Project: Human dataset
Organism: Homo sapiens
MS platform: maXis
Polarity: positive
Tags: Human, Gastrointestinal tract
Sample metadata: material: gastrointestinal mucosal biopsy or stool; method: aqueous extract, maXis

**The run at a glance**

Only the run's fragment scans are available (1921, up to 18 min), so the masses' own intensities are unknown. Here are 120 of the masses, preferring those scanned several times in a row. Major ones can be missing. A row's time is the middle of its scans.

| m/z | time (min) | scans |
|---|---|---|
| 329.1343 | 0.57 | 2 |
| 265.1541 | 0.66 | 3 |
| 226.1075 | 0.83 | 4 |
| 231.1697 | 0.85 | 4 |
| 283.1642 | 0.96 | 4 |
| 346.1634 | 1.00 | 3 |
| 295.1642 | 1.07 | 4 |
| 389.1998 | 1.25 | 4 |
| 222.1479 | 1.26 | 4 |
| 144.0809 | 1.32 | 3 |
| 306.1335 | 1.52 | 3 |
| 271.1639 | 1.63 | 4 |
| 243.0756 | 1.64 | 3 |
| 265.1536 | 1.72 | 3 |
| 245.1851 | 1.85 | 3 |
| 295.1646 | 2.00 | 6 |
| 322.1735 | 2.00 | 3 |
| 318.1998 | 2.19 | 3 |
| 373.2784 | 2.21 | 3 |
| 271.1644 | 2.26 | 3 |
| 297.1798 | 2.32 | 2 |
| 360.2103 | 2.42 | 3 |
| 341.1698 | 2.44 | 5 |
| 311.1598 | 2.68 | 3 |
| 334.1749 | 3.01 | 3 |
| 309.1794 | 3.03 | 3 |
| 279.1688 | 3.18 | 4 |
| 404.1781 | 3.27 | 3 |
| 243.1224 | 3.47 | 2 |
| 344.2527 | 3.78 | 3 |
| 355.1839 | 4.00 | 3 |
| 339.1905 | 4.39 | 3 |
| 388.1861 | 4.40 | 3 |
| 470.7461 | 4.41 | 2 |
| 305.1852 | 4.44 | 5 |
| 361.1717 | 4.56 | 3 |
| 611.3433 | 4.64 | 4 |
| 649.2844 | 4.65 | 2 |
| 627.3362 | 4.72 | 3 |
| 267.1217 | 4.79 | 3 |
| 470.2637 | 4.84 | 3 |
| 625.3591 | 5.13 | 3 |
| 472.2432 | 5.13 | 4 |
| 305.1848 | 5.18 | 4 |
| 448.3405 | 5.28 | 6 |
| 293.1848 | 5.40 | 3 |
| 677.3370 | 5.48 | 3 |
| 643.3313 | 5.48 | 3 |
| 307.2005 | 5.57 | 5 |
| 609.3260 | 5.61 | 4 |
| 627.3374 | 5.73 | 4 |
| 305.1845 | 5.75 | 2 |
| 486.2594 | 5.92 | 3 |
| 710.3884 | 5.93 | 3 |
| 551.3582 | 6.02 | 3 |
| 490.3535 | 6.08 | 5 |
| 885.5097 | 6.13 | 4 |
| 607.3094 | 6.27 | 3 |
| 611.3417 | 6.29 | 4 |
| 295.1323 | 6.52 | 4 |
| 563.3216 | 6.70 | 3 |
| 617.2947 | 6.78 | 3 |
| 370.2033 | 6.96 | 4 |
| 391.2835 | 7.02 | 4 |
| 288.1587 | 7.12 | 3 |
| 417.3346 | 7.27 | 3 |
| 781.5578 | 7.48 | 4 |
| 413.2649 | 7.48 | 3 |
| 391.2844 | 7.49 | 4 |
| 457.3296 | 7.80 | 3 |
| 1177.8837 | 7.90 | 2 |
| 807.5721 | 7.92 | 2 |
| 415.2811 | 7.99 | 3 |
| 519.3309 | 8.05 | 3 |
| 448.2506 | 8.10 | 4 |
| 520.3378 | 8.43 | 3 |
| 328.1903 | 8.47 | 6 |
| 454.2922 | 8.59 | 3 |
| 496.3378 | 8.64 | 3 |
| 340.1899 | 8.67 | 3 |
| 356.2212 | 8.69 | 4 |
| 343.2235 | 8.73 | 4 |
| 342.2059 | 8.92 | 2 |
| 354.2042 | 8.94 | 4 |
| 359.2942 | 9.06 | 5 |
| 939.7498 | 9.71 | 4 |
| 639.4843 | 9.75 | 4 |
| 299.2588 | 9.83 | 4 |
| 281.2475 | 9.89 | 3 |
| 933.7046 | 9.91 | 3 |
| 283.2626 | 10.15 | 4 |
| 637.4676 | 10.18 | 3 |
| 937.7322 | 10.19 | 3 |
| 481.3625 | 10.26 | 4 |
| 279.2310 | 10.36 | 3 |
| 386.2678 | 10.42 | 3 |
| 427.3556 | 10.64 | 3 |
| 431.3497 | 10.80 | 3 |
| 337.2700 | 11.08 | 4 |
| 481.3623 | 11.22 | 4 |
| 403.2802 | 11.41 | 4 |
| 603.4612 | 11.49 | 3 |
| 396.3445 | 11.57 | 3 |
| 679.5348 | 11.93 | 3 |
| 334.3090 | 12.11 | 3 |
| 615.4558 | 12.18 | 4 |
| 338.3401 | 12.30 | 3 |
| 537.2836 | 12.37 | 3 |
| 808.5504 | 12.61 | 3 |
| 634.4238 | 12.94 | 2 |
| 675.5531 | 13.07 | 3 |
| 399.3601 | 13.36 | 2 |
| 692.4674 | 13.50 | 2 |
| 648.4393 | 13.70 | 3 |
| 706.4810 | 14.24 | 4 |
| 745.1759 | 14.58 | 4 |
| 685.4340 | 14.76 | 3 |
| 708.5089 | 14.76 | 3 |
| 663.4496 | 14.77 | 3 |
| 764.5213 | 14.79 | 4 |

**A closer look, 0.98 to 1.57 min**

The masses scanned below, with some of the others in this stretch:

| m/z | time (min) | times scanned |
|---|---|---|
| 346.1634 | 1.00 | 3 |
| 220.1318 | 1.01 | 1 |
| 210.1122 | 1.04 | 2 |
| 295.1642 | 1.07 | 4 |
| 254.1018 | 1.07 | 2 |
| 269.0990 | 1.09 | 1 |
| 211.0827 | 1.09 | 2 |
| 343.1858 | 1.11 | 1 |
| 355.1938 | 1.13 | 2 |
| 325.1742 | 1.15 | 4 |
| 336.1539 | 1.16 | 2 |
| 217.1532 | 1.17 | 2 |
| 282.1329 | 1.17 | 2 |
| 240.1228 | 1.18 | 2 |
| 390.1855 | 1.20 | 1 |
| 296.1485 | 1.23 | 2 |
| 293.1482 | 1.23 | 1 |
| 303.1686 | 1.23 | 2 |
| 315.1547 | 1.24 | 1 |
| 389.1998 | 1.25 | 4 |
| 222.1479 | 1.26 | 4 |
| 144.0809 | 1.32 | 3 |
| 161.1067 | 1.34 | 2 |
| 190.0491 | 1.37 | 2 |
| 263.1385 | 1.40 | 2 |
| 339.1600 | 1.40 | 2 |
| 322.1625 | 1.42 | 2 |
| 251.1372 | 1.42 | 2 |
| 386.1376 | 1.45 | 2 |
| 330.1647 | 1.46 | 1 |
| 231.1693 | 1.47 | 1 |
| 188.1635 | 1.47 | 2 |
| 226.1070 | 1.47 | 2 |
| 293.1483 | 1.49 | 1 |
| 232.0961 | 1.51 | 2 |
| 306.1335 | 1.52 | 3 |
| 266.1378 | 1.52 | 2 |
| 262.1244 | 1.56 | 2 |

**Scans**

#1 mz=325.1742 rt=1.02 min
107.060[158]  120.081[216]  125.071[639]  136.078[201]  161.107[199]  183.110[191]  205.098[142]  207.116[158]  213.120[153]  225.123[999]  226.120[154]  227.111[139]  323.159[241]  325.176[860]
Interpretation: Ion formula probably C16H25N2O5+. A better scan would help confirm this. (p = 0.62).
Annotated peaks:
107.060 = C6H7N2+
120.081 = C8H10N+
125.071 = C6H9N2O+
161.107 = C10H13N2+
205.098 = C11H13N2O2+
225.123 = C11H17N2O3+
226.120 = C12H18O4+•
325.176 = C16H25N2O5+ precursor

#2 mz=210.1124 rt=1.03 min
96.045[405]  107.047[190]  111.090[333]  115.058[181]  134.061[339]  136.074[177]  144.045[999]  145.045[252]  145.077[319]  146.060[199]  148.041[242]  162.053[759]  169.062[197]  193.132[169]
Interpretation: Ion formula probably C11H16NO3+. Some main peaks are unassigned, so the spectrum may be mixed.

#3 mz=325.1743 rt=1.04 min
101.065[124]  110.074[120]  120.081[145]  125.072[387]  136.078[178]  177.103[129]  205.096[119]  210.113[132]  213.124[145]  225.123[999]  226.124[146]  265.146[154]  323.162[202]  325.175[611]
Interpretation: Ion formula probably C16H25N2O5+. (p = 0.58).
Structure candidates for C16H24N2O5 [M+H]+, most likely first:
Z-DAP(BOC)-OL, CC(C)(C)OC(=O)NCC(CO)NC(=O)OCc1ccccc1 (0.21)
CC(C)(C)OC(=O)NC(CO)CNC(=O)OCc1ccccc1 (0.16)
CC(C)COC(=O)N(C(=O)OCC(C)C)c1onc2c1CCC2 (0.04)
other (0.59)
Annotated peaks:
120.081 = C8H10N+
177.103 = C10H13N2O+
205.096 = C11H13N2O2+
210.113 = C11H16NO3+
213.124 = C10H17N2O3+
225.123 = C11H17N2O3+
325.175 = C16H25N2O5+ precursor

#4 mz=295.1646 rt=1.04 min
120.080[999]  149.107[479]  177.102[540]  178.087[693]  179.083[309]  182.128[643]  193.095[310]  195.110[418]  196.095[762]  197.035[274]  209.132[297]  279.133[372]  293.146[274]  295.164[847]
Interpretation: Ion formula probably C15H23N2O4+.

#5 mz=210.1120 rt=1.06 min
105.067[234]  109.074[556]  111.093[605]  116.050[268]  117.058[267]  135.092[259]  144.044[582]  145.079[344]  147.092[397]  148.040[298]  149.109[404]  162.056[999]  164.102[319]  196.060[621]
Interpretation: Ion formula probably C11H16NO3+. Some main peaks are unassigned, so the spectrum may be mixed.

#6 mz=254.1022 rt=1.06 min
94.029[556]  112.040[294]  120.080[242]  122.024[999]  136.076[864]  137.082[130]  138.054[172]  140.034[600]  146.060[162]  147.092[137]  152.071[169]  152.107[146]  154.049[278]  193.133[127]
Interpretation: Ion formula probably C12H16NO5+. (p = 0.68).
Structure candidates for C12H15NO5 [M+H]+, most likely first:
5-(1-ethoxy-1-oxobutan-2-yl)oxypyridine-2-carboxylic acid, CCOC(=O)C(CC)Oc1ccc(C(=O)O)nc1 (0.12)
ethyl 3-(2-ethoxy-2-oxoethoxy)pyridine-4-carboxylate, CCOC(=O)COc1cnccc1C(=O)OCC (0.04)
other (0.84)
Annotated peaks:
94.029 = C5H4NO+
112.040 = C5H6NO2+
120.080 = C8H10N+
122.024 = C6H4NO2+
136.076 = C8H10NO+
138.054 = C7H8NO2+
140.034 = C6H6NO3+
146.060 = C9H8NO+
152.071 = C8H10NO2+
152.107 = C9H14NO+
154.049 = C7H8NO3+

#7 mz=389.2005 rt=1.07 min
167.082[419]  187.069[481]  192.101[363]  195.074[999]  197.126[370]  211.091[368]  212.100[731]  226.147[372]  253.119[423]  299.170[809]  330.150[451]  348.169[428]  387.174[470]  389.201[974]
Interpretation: No confident formula. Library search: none.

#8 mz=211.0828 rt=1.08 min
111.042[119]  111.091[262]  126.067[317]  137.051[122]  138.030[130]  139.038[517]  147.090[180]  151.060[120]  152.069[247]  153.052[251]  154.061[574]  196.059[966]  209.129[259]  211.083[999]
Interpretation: Likely formula C8H10N4O3 ([M+H]+, ion C8H11N4O3+). (p = 0.73). Likely class: Imidazopyrimidines.
Structure candidates for C8H10N4O3 [M+H]+, most likely first:
1,3,7-trimethyluric acid, Cn1c(=O)c2c(nc(O)n2C)n(C)c1=O (0.34)
1,7,9-trimethyl-3H-purine-2,6,8-trione, Cn1c(=O)[nH]c2c(c1=O)n(C)c(=O)n2C (0.04)
2-methoxy-1,7-dimethyl-9H-purine-6,8-dione, COc1nc2nc(O)n(C)c2c(=O)n1C (in silico) (0.03)
other (0.59)
Annotated peaks:
111.042 = C4H5N3O+•
111.091 = C6H11N2+ loss of C2N2O3
126.067 = C5H8N3O+ loss of C3H3NO2
138.030 = C5H4N3O2+ loss of C3H7NO
151.060 = C6H7N4O+ loss of C2H4O2
152.069 = C6H8N4O+•
154.061 = C6H8N3O2+ loss of C2H3NO
196.059 = C7H8N4O3+•
211.083 = C8H11N4O3+ precursor

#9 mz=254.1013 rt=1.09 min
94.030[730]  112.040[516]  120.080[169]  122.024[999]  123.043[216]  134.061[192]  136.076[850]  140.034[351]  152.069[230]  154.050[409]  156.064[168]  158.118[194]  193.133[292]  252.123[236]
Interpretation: Likely formula C12H15NO5 ([M+H]+, ion C12H16NO5+).

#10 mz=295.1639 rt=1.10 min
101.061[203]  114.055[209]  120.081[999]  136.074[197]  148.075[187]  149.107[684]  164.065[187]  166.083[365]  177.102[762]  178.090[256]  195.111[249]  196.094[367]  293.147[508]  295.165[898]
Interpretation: Likely formula C15H22N2O4 ([M+H]+, ion C15H23N2O4+).

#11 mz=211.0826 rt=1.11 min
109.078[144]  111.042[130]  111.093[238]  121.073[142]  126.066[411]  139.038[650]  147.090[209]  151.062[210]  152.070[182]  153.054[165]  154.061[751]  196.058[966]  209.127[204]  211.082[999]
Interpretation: Likely formula C8H10N4O3 ([M+H]+, ion C8H11N4O3+). (p = 0.74). Likely class: Imidazopyrimidines.
Structure candidates for C8H10N4O3 [M+H]+, most likely first:
1,3,7-trimethyluric acid, Cn1c(=O)c2c(nc(O)n2C)n(C)c1=O (0.35)
1,7,9-trimethyl-3H-purine-2,6,8-trione, Cn1c(=O)[nH]c2c(c1=O)n(C)c(=O)n2C (0.04)
2-methoxy-1,7-dimethyl-9H-purine-6,8-dione, COc1nc2nc(O)n(C)c2c(=O)n1C (in silico) (0.03)
other (0.58)
Annotated peaks:
111.042 = C4H5N3O+•
111.093 = C6H11N2+ loss of C2N2O3
126.066 = C5H8N3O+ loss of C3H3NO2
151.062 = C6H7N4O+ loss of C2H4O2
154.061 = C6H8N3O2+ loss of C2H3NO
196.058 = C7H8N4O3+•
211.082 = C8H11N4O3+ precursor

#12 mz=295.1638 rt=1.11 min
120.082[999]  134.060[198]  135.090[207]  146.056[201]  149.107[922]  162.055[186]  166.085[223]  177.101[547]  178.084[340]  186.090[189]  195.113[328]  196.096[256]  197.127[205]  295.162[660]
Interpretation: Mass differences fit C6H10O4 to 149.107. Formula candidates: C15H23N2O4+ 0.88. If right, neutral C15H22N2O4, [M+H]+. Under C15H23N2O4+: fragment formulas: 197.127 C10H17N2O2+, 196.096 C10H14NO3+, 195.113 C10H15N2O2+, 177.101 C10H13N2O+, 162.055 C9H8NO2+, 149.107 C9H13N2+, 134.060 C8H8NO+, 120.082 C8H10N+. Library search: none.

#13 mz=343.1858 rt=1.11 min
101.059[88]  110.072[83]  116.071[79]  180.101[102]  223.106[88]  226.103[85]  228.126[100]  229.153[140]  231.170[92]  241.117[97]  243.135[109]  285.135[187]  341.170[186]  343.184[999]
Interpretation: By mass alone: 116.071 C5H10NO2+. No confident formula. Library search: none.

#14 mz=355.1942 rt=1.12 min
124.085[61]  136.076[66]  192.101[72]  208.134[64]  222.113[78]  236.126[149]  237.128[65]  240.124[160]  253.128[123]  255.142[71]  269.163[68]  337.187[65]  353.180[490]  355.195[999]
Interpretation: By mass alone: 136.076 C8H10NO+. No confident formula. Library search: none.

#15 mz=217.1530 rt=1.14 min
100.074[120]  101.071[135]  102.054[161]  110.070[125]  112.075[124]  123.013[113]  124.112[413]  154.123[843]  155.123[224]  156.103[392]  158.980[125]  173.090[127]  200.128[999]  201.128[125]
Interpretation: Ion formula probably C10H21N2O3+. A better scan would help confirm this. (p = 0.84).
Annotated peaks:
101.071 = C4H9N2O+
112.075 = C6H10NO+
124.112 = C8H14N+ loss of C2H7NO3
154.123 = C9H16NO+ loss of CH5NO2
200.128 = C10H18NO3+ loss of NH3

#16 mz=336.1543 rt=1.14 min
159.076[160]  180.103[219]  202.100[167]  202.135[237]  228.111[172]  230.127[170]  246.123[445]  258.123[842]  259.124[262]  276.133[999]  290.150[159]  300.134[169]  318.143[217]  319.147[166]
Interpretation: Likely formula C16H21N3O5 ([M+H]+, ion C16H22N3O5+). (p = 0.81).
Annotated peaks:
159.076 = C6H11N2O3+
180.103 = C10H14NO2+
202.100 = C13H14O2+•
202.135 = C14H18O+•
228.111 = C10H16N2O4+•
246.123 = C13H16N3O2+ loss of C3H6O3
258.123 = C14H16N3O2+ loss of C2H6O3
276.133 = C14H18N3O3+ loss of C2H4O2
290.150 = C15H20N3O3+ loss of CH2O2
300.134 = C16H18N3O3+ loss of 2 H2O
318.143 = C16H20N3O4+ loss of H2O

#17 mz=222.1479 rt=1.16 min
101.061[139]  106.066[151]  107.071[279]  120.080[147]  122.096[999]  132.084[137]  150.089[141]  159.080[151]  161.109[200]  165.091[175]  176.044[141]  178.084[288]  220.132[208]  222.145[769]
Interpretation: By mass alone: 122.096 C8H12N+, 120.080 C8H10N+. Formula candidates: C13H20NO2+ 0.32. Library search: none.

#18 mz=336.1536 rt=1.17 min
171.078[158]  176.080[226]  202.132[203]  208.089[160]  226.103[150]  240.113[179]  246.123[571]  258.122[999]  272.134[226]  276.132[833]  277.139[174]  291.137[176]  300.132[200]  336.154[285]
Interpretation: Likely formula C16H21N3O5 ([M+H]+, ion C16H22N3O5+). A better scan would help confirm this. (p = 0.77).
Annotated peaks:
171.078 = C10H9N3+•
208.089 = C15H12O+•
240.113 = C14H14N3O+
246.123 = C13H16N3O2+ loss of C3H6O3
258.122 = C14H16N3O2+ loss of C2H6O3
336.154 = C16H22N3O5+ precursor

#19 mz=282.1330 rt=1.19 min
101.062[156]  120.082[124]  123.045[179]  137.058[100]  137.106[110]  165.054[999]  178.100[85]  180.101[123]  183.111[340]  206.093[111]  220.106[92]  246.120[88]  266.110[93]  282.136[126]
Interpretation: Likely formula C14H19NO5 ([M+H]+, ion C14H20NO5+). (p = 0.84).
Structure candidates for C14H19NO5 [M+H]+, most likely first:
COc1ccc(C(NC(=O)OC(C)(C)C)C(=O)O)cc1 (0.15)
COc1ccccc1C(NC(=O)OC(C)(C)C)C(=O)O (0.06)
other (0.79)
Annotated peaks:
165.054 = C9H9O3+
180.101 = C10H14NO2+
206.093 = C12H14O3+•
282.136 = C14H20NO5+ precursor

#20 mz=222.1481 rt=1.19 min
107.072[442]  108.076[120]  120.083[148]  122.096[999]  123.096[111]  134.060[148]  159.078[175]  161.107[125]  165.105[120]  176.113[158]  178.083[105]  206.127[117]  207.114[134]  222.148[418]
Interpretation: The ion is C13H20NO2+.

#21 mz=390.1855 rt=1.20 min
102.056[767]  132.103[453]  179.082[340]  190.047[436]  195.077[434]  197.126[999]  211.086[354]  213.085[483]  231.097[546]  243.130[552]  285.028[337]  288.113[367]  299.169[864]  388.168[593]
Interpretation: By mass alone: 102.056 C4H8NO2+. No confident formula. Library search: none.

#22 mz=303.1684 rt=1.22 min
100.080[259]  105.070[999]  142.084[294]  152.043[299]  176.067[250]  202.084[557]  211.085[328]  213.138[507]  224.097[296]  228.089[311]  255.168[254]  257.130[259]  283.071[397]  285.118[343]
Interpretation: By mass alone: 105.070 C8H9+. No confident formula. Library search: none.

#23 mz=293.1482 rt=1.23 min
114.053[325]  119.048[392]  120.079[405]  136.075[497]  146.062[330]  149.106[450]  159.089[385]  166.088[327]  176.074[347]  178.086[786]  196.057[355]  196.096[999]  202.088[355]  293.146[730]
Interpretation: Formula candidates: C15H21N2O4+ 0.15. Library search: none.

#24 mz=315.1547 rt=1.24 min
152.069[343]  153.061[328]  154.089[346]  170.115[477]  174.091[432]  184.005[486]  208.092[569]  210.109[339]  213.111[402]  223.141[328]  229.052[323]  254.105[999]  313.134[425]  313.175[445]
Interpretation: No confident formula. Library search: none.

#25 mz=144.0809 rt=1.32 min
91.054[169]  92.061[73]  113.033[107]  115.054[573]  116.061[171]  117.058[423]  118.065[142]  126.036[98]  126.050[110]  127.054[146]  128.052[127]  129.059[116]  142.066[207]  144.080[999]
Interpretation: The ion is C10H10N+. A better scan would help confirm this.

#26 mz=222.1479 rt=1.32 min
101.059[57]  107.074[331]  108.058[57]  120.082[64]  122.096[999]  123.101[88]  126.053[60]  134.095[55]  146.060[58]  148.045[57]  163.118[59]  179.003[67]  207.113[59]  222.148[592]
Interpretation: The ion is C13H20NO2+. (p = 0.99).
Annotated peaks:
101.059 = C5H9O2+
107.074 = C7H9N+•
120.082 = C8H10N+
122.096 = C8H12N+
222.148 = C13H20NO2+ precursor

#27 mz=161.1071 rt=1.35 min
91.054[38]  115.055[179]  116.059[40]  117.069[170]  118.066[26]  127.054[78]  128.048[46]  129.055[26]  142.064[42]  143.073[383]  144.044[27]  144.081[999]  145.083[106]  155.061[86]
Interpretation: Likely Tryptamine, NCCc1c[nH]c2ccccc12 (C10H12N2, [M+H]+). (p = 0.83). Likely class: Indoles and derivatives.
Structure candidates for C10H12N2 [M+H]+, most likely first:
Tryptamine, NCCc1c[nH]c2ccccc12 (0.83)
other (0.17)
Annotated peaks:
115.055 = C9H7+ loss of CH6N2
143.073 = C10H9N+•
144.081 = C10H10N+ loss of NH3

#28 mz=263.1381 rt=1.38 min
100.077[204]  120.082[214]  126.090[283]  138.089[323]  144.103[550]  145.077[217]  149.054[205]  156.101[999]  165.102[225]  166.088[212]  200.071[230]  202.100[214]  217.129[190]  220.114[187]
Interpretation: Ion formula probably C14H19N2O3+.

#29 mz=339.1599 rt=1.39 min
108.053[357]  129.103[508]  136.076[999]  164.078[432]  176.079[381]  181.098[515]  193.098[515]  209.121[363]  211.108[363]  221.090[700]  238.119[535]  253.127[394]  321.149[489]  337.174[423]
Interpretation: Mass differences fit H2O to 321.149. By mass alone: 129.103 C6H13N2O+. No confident formula. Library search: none.

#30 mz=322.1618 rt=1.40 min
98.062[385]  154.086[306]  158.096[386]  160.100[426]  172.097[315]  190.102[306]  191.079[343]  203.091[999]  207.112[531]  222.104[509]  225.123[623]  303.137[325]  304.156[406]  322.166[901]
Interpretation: By mass alone: 172.097 C8H14NO3+, 158.096 C11H12N+. No confident formula. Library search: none.

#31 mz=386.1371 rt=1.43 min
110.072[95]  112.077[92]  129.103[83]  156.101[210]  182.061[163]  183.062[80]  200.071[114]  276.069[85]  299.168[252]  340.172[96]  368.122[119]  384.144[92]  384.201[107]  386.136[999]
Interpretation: By mass alone: 129.103 C6H13N2O+. No confident formula. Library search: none.

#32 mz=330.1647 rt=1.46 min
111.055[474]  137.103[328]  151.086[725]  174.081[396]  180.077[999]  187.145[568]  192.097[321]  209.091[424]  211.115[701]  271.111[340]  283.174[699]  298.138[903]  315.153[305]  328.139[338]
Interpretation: Formula candidates: C14H24N3O6+ 0.77. If right, neutral C14H23N3O6, [M+H]+. Under C14H24N3O6+: peaks explained: 298.138 C13H20N3O5+, 209.091 C10H13N2O3+, 192.097 C6H14N3O4+, 187.145 C9H19N2O2+, 180.077 C8H10N3O2+, 151.086 C8H11N2O+, 111.055 C5H7N2O+. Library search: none.

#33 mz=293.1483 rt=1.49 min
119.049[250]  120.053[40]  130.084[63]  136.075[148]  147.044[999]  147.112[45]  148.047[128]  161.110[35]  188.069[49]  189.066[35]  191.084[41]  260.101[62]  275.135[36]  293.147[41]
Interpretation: Likely formula C15H20N2O4 ([M+H]+, ion C15H21N2O4+). (p = 0.97). Likely class: Cinnamic acids and derivatives.
Structure candidates for C15H20N2O4 [M+H]+, most likely first:
NCCCCC(NC(=O)C=Cc1ccc(O)cc1)C(=O)O (in silico) (0.11)
NC(CCCCNC(=O)C=Cc1ccc(O)cc1)C(=O)O (in silico) (0.03)
other (0.86)
Annotated peaks:
119.049 = C8H7O+
136.075 = C8H10NO+
147.044 = C9H7O2+
293.147 = C15H21N2O4+ precursor

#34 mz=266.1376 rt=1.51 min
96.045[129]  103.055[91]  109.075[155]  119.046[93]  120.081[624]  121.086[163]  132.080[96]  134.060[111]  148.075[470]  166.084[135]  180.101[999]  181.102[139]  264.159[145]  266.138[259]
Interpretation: Ion formula probably C14H20NO4+. (p = 0.79).
Annotated peaks:
96.045 = C5H6NO+
103.055 = C8H7+
120.081 = C8H10N+
132.080 = C9H10N+
134.060 = C8H8NO+
148.075 = C9H10NO+
180.101 = C10H14NO2+ loss of C4H6O2
266.138 = C14H20NO4+ precursor

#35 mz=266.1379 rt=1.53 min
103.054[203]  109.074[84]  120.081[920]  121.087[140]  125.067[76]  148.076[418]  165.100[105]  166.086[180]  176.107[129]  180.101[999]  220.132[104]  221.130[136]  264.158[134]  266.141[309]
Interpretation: The ion is C14H20NO4+. (p = 0.95). Likely class: Carboxylic acids and derivatives.
Annotated peaks:
103.054 = C8H7+
120.081 = C8H10N+
148.076 = C9H10NO+
166.086 = C9H12NO2+
176.107 = C11H14NO+ loss of C3H6O3
180.101 = C10H14NO2+ loss of C4H6O2
220.132 = C13H18NO2+ loss of CH2O2
266.141 = C14H20NO4+ precursor

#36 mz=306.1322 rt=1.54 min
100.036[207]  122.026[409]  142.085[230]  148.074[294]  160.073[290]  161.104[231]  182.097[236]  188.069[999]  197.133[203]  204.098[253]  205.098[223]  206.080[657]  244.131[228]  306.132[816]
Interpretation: Ion formula probably C16H20NO5+. A better scan would help confirm this. (p = 0.73).
Annotated peaks:
182.097 = C13H12N+
188.069 = C11H10NO2+
197.133 = C15H17+
206.080 = C11H12NO3+
306.132 = C16H20NO5+ precursor

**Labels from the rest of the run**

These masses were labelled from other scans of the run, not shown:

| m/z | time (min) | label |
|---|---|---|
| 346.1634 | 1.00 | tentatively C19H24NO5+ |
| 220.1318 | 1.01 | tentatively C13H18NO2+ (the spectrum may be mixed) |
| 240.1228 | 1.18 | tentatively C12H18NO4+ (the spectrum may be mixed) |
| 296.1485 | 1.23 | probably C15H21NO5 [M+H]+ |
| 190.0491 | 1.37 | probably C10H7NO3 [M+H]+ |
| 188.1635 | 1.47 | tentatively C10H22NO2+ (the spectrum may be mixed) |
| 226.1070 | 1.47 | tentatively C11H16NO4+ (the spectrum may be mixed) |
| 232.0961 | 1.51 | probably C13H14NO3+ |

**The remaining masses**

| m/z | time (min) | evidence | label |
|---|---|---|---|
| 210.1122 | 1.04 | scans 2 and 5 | tentatively C11H16NO3+ (the spectrum may be mixed) |
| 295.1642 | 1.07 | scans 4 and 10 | probably C15H22N2O4 [M+H]+ |
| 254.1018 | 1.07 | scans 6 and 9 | probably C12H15NO5 [M+H]+ |
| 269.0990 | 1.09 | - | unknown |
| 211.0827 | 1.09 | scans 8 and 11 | probably C8H10N4O3 [M+H]+ |
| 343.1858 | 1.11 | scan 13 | unknown |
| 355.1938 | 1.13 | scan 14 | unknown |
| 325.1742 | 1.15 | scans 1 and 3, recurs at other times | tentatively C16H25N2O5+ (perhaps background, or a peak's tail) |
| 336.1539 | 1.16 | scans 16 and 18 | probably C16H21N3O5 [M+H]+ |
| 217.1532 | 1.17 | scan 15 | tentatively C10H21N2O3+ |
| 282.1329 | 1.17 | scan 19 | probably C14H19NO5 [M+H]+ |
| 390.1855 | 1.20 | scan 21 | unknown |
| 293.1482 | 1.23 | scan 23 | unknown |
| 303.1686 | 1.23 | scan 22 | unknown |
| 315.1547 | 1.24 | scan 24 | unknown |
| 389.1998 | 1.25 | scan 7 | unknown |
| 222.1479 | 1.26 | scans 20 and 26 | probably C13H20NO2+ |
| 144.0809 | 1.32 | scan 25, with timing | probably [M+H-NH3]+ of the molecule that gives 161.1067 (likely Tryptamine) |
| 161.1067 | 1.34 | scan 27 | likely Tryptamine, C10H12N2 [M+H]+ |
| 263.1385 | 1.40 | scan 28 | tentatively C14H19N2O3+ |
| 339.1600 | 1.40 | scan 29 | unknown |
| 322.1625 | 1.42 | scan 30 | unknown |
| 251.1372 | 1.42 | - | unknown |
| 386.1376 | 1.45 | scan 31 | unknown |
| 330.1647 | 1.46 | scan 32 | unknown |
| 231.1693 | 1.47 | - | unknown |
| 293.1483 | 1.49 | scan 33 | probably C15H20N2O4 [M+H]+ |
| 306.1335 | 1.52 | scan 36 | tentatively C16H20NO5+ |
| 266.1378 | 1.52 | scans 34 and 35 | tentatively C14H20NO4+ |
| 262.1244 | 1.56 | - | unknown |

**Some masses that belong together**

- At 1.34 min, 2 masses probably come from one molecule, likely Tryptamine (C10H12N2): 161.1067 [M+H]+ and 144.0809 [M+H-NH3]+.